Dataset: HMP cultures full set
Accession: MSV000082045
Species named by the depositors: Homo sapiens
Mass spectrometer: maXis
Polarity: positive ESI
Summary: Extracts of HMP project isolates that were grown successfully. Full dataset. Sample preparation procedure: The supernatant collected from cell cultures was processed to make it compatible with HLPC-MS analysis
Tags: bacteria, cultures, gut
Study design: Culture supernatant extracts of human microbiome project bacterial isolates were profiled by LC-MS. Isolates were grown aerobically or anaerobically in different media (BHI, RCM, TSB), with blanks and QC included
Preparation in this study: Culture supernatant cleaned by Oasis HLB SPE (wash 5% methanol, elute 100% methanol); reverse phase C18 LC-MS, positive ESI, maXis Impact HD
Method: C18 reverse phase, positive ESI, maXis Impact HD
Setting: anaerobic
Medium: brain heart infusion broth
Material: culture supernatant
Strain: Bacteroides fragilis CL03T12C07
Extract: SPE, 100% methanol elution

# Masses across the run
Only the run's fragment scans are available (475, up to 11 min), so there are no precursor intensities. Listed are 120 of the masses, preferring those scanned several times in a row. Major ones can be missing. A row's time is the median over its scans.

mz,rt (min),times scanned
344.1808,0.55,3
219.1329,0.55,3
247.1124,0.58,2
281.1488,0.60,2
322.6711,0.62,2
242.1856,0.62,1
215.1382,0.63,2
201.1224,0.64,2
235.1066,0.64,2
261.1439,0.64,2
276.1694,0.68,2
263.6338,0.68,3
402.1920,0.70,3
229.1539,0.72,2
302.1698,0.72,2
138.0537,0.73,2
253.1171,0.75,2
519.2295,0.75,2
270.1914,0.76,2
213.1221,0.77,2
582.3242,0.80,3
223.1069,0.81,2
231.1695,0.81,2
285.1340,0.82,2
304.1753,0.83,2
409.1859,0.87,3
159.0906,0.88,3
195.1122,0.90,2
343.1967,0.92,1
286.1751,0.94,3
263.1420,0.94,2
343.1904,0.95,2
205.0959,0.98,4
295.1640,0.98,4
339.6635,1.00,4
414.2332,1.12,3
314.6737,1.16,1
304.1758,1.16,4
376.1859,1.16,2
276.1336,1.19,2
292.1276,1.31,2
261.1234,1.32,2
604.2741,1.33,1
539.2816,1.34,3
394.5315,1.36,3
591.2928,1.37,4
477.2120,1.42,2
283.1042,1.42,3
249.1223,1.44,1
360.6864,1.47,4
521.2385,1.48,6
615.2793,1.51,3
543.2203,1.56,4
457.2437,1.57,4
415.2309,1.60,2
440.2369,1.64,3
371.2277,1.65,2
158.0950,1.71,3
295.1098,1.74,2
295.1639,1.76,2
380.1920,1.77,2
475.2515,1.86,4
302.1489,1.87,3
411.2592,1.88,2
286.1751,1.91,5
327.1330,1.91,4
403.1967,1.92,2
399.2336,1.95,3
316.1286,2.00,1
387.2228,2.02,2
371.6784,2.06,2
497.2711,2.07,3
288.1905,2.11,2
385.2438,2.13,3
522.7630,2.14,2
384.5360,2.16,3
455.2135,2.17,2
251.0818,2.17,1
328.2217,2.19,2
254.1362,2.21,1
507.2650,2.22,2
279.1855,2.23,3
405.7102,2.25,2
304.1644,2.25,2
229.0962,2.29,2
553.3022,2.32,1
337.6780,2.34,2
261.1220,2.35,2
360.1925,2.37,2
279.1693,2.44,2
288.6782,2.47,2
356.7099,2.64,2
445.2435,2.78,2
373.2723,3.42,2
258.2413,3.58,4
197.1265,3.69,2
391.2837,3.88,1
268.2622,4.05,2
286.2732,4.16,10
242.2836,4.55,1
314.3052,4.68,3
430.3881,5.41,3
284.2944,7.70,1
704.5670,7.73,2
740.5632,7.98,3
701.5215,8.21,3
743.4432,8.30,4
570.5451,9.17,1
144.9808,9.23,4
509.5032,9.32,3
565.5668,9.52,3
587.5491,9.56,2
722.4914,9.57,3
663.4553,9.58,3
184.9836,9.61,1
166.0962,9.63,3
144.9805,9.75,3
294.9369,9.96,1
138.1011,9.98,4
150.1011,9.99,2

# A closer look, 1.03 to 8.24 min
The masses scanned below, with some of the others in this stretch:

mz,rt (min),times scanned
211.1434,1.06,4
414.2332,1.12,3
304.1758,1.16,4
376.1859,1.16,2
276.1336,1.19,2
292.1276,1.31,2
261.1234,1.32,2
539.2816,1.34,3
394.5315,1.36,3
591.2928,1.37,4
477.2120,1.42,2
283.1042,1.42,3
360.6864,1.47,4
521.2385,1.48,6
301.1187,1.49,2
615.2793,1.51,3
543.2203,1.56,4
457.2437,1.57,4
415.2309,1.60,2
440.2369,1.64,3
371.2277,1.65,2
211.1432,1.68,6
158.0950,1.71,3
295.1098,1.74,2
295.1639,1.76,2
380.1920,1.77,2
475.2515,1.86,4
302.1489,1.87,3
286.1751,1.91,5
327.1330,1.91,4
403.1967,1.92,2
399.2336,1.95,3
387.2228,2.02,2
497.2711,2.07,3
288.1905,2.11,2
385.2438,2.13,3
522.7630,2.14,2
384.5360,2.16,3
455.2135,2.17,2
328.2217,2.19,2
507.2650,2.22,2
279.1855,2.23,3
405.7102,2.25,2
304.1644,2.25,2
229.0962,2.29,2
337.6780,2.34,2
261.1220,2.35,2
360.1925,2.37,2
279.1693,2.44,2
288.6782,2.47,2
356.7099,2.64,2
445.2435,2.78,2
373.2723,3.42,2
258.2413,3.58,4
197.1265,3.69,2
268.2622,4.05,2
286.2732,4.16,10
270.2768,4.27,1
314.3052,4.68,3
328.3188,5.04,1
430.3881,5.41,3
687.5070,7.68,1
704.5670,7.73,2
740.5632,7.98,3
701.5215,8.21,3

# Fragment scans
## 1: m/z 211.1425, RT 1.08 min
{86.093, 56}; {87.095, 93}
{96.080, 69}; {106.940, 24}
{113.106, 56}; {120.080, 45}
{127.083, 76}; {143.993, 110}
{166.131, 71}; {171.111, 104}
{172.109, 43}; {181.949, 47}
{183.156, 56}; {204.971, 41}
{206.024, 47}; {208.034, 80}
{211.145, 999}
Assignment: Precursor loses C3H9NO2 to 120.080. Ion formula C11H19N2O2+; adduct and structure open. A better scan would help confirm this.

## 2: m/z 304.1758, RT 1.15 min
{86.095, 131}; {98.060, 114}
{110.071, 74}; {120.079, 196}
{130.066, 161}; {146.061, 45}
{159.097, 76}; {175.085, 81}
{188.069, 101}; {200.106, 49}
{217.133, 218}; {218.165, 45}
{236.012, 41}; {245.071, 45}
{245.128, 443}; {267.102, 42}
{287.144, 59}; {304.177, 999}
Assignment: [M+H]+ of C15H21N5O2; probably N=C(N)NCCCC1NC(=O)C(Cc2ccccc2)NC1=O or a near isomer. Estimated probability 0.71.

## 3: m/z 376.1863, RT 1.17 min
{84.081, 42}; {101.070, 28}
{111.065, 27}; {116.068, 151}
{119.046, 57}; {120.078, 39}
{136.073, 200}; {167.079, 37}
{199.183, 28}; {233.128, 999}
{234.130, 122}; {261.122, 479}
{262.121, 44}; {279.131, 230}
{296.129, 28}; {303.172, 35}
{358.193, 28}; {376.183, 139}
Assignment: [M+H]+ of C19H25N3O5; probably Pro-Tyr-Pro, O=C(NC(Cc1ccc(O)cc1)C(=O)N1CCCC1C(=O)O)C1CCCN1 or a near isomer. Estimated probability 0.72.

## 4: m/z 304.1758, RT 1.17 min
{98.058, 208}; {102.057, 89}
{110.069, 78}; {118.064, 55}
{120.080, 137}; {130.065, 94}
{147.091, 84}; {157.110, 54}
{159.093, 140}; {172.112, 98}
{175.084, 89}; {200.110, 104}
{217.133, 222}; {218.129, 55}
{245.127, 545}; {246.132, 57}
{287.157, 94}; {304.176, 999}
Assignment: [M+H]+ of C15H21N5O2; probably N=C(N)NCCCC1NC(=O)C(Cc2ccccc2)NC1=O or a near isomer. Estimated probability 0.71.

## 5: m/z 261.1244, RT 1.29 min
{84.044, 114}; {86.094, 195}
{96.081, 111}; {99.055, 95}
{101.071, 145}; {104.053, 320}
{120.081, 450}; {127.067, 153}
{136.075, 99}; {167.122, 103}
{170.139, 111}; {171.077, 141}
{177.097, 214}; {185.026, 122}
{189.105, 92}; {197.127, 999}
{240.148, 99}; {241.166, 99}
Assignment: Likely formula C14H16N2O3 ([M+H]+, ion C14H17N2O3+).

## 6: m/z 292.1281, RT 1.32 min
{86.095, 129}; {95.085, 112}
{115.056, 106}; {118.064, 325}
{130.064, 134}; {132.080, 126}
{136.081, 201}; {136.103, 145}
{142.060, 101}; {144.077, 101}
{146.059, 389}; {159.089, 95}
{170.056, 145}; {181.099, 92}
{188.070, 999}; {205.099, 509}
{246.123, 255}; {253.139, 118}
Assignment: Precursor loses CH2O2 to 246.123. Tentative composition C14H18N3O4+. Estimated probability 0.63.
Structure candidates for C14H17N3O4 [M+H]+, most likely first: NC(CO)C(=O)NC(Cc1c[nH]c2ccccc12)C(=O)O (0.21); NC(COC(=O)C(N)Cc1c[nH]c2ccccc12)C(=O)O (0.11); not listed (0.68)

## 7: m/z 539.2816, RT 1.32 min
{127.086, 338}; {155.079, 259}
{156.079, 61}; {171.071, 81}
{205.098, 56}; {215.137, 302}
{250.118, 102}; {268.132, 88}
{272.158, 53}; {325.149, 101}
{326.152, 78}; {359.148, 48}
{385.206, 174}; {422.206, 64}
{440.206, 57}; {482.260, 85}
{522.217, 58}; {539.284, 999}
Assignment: Likely formula C24H38N6O8 ([M+H]+, ion C24H39N6O8+). A better scan would help confirm this. Estimated probability 0.92.
Structure candidates for C24H38N6O8 [M+H]+, most likely first: CC(C)C(NC(=O)C1CCCN1C(=O)CNC(=O)C1CC(O)CN1C(=O)C1CCCN1C(=O)CN)C(=O)O (in silico) (0.18); not listed (0.82)

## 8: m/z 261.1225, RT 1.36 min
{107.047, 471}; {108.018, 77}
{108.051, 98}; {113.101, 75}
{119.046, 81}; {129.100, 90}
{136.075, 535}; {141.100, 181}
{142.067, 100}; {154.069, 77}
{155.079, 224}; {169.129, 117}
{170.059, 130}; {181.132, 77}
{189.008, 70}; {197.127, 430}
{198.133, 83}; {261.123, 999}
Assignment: Precursor loses C3H9NO2 to 170.059. Ion formula C14H17N2O3+; adduct and structure open. A better scan would help confirm this.

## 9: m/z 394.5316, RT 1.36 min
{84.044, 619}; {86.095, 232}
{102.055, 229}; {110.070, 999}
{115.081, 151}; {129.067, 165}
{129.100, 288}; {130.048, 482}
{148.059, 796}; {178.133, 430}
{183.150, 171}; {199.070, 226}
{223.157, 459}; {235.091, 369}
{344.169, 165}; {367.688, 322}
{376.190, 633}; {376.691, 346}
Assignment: Low-mass fragments fit 102.055 C4H8NO2+, 84.044 C4H6NO+.

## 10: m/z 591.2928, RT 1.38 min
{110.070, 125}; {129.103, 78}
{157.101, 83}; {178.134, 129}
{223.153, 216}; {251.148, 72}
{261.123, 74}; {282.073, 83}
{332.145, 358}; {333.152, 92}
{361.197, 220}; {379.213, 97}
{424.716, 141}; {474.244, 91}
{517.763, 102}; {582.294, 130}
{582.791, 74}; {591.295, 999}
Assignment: Low-mass fragments fit 157.101 C12H13+, 129.103 C6H13N2O+.

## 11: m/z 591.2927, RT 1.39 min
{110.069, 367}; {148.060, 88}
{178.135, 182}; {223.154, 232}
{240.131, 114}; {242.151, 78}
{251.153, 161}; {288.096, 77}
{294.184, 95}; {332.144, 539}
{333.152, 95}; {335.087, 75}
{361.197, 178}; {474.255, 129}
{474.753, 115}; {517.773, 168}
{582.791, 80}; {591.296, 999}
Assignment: Unknown.

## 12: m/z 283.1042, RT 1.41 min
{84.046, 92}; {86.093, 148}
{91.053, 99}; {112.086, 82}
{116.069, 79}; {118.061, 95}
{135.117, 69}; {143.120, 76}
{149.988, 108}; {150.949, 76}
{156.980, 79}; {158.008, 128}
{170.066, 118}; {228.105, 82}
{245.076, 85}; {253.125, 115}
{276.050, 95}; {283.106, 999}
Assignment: Ion formula C14H16N2NaO3+; adduct and structure open. Another ion of the same compound would help confirm this.

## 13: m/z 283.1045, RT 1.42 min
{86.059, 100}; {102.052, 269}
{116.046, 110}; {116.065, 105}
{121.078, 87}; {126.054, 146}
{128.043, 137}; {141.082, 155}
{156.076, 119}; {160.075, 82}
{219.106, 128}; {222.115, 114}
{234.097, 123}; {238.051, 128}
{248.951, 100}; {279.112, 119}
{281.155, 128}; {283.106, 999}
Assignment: Ion formula C14H16N2NaO3+; adduct and structure open. Another ion of the same compound would help confirm this.

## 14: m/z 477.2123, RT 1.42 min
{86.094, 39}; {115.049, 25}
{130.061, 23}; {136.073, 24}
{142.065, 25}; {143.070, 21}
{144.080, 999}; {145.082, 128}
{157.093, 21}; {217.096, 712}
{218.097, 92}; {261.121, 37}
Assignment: Tentative composition C26H29N4O5+. Estimated probability 0.67.

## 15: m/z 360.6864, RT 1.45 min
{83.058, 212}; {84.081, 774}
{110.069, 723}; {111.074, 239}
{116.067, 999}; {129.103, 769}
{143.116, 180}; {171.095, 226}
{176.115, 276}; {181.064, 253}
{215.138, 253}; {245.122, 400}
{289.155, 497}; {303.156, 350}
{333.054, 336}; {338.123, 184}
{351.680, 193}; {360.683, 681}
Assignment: Low-mass fragments fit 129.103 C6H13N2O+, 84.081 C5H10N+.

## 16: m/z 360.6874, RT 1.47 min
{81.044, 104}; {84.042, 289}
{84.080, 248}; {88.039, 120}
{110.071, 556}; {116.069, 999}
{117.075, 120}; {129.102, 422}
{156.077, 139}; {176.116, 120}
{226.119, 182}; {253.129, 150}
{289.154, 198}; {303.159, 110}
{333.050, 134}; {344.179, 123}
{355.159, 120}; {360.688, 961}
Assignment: Low-mass fragments fit 88.039 C3H6NO2+, 84.080 C5H10N+, 81.044 C4H5N2+.

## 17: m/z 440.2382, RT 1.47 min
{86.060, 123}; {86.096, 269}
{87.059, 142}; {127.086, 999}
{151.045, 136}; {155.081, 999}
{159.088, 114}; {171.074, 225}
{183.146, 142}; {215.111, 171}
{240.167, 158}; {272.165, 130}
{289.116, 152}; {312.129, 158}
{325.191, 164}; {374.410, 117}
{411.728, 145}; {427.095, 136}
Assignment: Low-mass fragments fit 86.096 C5H12N+, 86.060 C4H8NO+.

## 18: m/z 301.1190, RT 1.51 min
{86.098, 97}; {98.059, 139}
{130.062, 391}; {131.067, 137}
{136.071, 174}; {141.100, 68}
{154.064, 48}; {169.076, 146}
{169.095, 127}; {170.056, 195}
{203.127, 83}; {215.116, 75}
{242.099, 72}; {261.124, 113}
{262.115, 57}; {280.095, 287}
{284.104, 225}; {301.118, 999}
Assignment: Precursor loses C5H8O4 to 169.076. Tentative composition C16H17N2O4+.

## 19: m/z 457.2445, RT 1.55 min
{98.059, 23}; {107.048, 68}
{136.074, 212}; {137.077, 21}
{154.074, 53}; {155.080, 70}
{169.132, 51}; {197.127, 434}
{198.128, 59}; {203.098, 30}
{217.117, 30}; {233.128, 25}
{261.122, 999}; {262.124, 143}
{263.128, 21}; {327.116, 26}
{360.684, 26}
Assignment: Tentatively Mabetailiamide, CC(C)C1NC(=O)C2CCCN2C(=O)C(Cc2ccc(O)cc2)NC(=O)C2CCCN2C1=O or a related isomer (C24H32N4O5, [M+H]+). Estimated probability 0.59.

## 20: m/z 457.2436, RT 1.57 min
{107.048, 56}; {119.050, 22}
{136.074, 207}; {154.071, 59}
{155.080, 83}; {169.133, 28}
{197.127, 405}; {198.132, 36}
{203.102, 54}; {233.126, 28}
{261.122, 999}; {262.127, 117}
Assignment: Tentatively Mabetailiamide, CC(C)C1NC(=O)C2CCCN2C(=O)C(Cc2ccc(O)cc2)NC(=O)C2CCCN2C1=O or a related isomer (C24H32N4O5, [M+H]+). Estimated probability 0.60. Likely class: Carboxylic acids and derivatives.

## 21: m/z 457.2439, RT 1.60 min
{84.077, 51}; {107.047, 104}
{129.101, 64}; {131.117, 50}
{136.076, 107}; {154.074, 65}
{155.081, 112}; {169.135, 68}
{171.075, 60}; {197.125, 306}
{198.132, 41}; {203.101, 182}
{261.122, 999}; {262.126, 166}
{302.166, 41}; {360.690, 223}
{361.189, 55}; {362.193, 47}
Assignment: Tentatively Mabetailiamide, CC(C)C1NC(=O)C2CCCN2C(=O)C(Cc2ccc(O)cc2)NC(=O)C2CCCN2C1=O or a related isomer (C24H32N4O5, [M+H]+). Estimated probability 0.54.

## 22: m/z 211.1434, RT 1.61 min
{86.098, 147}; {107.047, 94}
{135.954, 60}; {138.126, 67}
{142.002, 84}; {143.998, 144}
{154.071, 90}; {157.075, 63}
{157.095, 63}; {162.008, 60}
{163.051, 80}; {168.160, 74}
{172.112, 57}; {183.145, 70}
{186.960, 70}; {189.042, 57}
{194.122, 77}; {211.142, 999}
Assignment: Likely formula C11H18N2O2 ([M+H]+, ion C11H19N2O2+).

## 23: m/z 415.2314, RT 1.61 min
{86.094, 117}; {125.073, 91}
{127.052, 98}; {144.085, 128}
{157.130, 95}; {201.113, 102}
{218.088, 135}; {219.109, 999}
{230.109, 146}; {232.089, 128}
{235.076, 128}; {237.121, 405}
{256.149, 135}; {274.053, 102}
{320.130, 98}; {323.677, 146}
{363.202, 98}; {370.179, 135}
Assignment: Tentative composition C20H32N4NaO4+. Another ion of the same compound would help confirm this. Estimated probability 0.83.

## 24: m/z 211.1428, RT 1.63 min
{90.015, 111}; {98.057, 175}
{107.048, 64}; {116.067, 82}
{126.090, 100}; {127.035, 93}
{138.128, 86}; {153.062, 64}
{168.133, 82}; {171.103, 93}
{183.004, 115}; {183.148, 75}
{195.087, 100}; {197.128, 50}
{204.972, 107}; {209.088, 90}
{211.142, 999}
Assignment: Precursor loses CO to 183.148. Ion formula C11H19N2O2+; adduct and structure open. A better scan would help confirm this.

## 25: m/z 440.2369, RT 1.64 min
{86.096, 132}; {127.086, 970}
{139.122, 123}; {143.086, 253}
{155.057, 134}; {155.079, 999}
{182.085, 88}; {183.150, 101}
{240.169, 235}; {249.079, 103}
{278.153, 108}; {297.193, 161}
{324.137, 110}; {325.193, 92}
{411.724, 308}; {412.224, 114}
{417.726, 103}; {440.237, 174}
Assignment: Low-mass fragments fit 143.086 C11H11+, 86.096 C5H12N+.

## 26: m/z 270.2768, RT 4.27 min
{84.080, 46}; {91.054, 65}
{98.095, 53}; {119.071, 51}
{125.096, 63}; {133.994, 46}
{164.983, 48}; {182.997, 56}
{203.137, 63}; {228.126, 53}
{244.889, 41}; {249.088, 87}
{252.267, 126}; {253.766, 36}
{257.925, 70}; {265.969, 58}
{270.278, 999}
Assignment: Precursor loses H2O to 252.267. Ion formula C17H36NO+; adduct and structure open. A better scan would help confirm this.

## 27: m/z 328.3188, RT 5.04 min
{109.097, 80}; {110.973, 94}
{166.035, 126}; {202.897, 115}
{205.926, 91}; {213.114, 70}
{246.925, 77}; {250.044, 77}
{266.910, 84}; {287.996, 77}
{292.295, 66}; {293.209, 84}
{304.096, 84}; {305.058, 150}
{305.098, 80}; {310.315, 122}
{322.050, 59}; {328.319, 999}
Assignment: Precursor loses 2 H2O to 292.295. Tentative composition C20H42NO2+. A better scan would help confirm this.

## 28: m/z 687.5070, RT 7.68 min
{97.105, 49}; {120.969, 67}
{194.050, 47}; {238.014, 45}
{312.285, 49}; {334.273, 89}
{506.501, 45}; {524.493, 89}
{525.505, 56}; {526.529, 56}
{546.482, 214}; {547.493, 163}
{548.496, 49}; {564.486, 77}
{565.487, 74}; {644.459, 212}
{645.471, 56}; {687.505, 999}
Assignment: Ranked ion formulas (unconfirmed): C37H72N2O7P+, score 0.09.

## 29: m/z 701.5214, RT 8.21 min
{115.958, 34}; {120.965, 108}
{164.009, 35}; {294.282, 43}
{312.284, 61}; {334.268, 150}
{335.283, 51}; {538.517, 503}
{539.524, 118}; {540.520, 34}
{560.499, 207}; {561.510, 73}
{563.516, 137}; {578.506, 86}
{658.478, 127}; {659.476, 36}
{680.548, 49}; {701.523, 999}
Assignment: Precursor loses C2H8NO4P to 560.499. Tentatively the lipid PE-Cer 34:0;O3 (C36H75N2O7P, [M+Na]+). Another ion of the same compound would help confirm this. Estimated probability 0.56.

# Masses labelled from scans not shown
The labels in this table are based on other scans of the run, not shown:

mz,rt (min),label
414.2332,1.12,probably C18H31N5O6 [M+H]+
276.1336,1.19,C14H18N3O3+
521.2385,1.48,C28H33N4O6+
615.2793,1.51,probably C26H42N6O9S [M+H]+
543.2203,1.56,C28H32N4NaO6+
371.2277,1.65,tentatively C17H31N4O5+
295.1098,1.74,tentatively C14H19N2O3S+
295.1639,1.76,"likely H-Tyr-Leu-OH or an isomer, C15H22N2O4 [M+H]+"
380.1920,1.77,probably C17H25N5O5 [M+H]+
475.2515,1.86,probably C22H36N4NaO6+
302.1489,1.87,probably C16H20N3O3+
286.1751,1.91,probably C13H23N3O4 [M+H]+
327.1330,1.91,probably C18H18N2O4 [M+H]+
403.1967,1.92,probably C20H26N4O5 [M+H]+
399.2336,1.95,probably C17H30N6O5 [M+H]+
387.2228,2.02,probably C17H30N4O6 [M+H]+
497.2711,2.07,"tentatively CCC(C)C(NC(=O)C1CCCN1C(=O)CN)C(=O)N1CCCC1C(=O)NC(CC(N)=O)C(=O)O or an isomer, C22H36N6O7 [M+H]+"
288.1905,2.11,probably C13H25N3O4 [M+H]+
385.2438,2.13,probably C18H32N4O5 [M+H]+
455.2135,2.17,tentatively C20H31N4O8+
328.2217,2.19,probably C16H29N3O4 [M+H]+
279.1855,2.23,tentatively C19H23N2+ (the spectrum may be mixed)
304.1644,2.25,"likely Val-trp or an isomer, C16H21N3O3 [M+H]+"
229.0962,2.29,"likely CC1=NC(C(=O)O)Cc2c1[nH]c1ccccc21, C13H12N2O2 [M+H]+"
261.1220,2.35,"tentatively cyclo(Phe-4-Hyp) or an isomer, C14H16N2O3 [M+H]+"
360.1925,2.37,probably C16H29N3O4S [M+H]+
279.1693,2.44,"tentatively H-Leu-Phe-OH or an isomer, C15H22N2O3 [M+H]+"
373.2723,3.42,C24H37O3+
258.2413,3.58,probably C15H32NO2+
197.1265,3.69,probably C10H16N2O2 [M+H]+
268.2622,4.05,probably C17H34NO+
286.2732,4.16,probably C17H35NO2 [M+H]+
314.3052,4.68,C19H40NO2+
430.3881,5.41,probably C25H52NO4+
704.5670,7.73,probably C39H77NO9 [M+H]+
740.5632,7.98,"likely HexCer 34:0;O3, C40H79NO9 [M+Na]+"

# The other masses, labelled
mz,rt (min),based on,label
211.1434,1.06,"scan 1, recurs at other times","probably C11H19N2O2+ (perhaps background, or a peak's tail)"
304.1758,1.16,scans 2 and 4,"likely N=C(N)NCCCC1NC(=O)C(Cc2ccccc2)NC1=O or an isomer, C15H21N5O2 [M+H]+"
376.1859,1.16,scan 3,"likely Pro-Tyr-Pro or an isomer, C19H25N3O5 [M+H]+"
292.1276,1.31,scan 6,tentatively C14H18N3O4+
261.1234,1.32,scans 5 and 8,probably C14H16N2O3 [M+H]+
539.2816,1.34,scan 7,probably C24H38N6O8 [M+H]+
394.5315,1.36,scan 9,unlabelled
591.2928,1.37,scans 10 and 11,unlabelled
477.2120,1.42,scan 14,tentatively C26H29N4O5+
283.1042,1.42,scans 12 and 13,probably C14H16N2NaO3+
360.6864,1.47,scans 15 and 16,unlabelled
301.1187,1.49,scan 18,tentatively C16H17N2O4+
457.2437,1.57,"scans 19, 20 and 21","tentatively Mabetailiamide or an isomer, C24H32N4O5 [M+H]+"
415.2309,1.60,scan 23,tentatively C20H32N4NaO4+
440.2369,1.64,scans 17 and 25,unlabelled
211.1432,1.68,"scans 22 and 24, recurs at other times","probably C11H18N2O2 [M+H]+ (perhaps background, or a peak's tail)"
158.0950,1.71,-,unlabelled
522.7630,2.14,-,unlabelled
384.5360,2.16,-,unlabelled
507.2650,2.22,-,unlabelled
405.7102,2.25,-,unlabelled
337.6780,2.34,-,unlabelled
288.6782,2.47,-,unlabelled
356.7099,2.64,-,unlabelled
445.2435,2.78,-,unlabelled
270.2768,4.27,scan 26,probably C17H36NO+
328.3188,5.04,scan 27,tentatively C20H42NO2+
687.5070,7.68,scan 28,unlabelled
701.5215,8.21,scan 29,"tentatively PE-Cer 34:0;O3, C36H75N2O7P [M+Na]+"